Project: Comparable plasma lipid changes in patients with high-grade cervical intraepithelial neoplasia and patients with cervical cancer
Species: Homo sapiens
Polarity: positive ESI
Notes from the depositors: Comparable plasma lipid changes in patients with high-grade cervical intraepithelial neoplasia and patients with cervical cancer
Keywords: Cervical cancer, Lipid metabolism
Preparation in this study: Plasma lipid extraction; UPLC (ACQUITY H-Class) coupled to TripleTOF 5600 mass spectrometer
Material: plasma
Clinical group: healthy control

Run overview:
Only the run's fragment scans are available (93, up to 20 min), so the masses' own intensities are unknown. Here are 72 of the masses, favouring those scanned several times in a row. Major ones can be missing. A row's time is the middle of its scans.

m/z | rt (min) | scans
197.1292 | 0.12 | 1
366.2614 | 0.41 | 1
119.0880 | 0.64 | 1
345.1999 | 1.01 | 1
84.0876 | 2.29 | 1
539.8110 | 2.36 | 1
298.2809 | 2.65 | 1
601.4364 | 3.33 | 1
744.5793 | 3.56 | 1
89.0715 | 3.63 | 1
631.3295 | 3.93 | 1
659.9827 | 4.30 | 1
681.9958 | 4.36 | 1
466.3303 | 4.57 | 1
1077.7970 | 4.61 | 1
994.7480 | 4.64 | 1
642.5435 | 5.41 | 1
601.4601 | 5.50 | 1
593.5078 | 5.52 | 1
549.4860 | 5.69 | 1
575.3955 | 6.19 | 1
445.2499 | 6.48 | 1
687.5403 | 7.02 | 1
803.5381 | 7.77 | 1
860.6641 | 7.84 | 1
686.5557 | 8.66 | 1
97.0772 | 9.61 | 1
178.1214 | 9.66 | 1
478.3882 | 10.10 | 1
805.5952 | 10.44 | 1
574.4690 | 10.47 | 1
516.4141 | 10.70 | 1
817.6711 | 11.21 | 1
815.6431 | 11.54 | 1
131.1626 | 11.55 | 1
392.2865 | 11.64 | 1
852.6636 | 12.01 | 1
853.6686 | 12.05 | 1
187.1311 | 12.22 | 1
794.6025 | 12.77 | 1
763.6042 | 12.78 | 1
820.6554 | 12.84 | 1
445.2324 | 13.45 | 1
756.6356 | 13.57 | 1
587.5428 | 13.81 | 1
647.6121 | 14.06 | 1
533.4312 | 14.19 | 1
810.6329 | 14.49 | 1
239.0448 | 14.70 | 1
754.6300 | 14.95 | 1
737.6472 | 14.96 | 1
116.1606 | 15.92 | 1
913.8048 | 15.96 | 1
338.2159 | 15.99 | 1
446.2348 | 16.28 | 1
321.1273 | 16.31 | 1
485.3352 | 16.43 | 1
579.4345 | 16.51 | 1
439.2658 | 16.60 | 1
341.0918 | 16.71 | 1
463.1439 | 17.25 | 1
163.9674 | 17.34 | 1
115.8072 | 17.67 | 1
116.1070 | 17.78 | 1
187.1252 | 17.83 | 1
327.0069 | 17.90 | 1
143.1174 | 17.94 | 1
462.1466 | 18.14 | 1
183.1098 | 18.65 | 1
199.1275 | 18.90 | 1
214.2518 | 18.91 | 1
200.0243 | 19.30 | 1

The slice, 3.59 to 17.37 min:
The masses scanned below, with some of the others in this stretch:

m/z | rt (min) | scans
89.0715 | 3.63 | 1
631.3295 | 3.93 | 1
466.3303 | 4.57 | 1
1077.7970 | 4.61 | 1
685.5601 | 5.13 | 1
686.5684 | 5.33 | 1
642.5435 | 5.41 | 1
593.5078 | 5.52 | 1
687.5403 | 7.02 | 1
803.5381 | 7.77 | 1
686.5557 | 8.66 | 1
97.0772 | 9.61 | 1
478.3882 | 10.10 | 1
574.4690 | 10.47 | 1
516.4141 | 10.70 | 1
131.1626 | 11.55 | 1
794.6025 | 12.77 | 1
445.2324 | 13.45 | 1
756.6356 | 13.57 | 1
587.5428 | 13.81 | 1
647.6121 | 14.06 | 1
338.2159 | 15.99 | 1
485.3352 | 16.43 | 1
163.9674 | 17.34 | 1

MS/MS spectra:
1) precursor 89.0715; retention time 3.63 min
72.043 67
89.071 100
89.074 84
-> C3H9N2O+; most likely C3H8N2O as [M+H]+. No structure assigned.

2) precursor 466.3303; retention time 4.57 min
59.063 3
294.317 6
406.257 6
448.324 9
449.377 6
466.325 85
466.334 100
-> Best ion formula, uncertain: C23H49NO6P+. A better scan would help confirm this.

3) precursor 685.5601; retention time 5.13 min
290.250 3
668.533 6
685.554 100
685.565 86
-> Reads as inorganic or metal-containing ion.

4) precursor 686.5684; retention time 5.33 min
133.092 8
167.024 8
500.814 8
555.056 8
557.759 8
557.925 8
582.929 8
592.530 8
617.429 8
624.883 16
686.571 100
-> Reads as inorganic or metal-containing ion.

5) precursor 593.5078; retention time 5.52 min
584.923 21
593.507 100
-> Reads as inorganic or metal-containing ion.

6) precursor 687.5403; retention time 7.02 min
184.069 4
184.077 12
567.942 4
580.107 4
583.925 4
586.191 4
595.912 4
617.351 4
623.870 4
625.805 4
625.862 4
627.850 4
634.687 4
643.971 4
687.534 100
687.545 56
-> Best ion formula, uncertain: C38H76N2O6P+. A better scan would help confirm this.

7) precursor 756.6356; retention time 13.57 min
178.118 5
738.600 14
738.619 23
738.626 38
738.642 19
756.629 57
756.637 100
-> Tentatively the lipid HexCer 38:1;O2 (C44H85NO8, [M+H]+). A better scan would help confirm this.
Assigned peaks: 738.619 = C44H84NO7+ (loss of H2O); 738.626 = C44H84NO7+ (loss of H2O); 756.629 = C44H86NO8+ precursor; 756.637 = C44H86NO8+ precursor

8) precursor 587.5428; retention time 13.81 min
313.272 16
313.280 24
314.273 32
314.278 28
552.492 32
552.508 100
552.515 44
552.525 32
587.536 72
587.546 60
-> Best ion formula, uncertain: C35H72NO5+. What was isolated is the M+1 isotope of that ion.

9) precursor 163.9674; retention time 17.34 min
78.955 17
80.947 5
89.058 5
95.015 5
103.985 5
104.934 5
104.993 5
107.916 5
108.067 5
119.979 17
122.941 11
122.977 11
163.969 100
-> Reads as inorganic or metal-containing ion.

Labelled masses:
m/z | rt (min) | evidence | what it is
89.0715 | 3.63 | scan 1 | probably C3H8N2O [M+H]+
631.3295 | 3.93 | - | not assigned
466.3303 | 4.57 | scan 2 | tentatively C23H49NO6P+
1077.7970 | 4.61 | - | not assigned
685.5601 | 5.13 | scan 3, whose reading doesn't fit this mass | not assigned
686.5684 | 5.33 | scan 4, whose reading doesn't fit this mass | not assigned
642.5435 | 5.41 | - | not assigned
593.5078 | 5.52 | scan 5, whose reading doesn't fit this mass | not assigned
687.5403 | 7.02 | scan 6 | tentatively C38H76N2O6P+
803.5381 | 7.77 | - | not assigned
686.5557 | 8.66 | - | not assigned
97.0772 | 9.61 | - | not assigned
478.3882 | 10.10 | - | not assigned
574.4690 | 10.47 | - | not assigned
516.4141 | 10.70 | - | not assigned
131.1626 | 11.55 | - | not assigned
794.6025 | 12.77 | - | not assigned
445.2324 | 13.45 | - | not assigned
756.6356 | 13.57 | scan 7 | tentatively HexCer 38:1;O2, C44H85NO8 [M+H]+
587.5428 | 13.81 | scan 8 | perhaps an isotope peak of C35H72NO5+
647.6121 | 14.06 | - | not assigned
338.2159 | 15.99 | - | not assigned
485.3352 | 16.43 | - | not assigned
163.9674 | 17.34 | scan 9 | probably an inorganic or metal-containing ion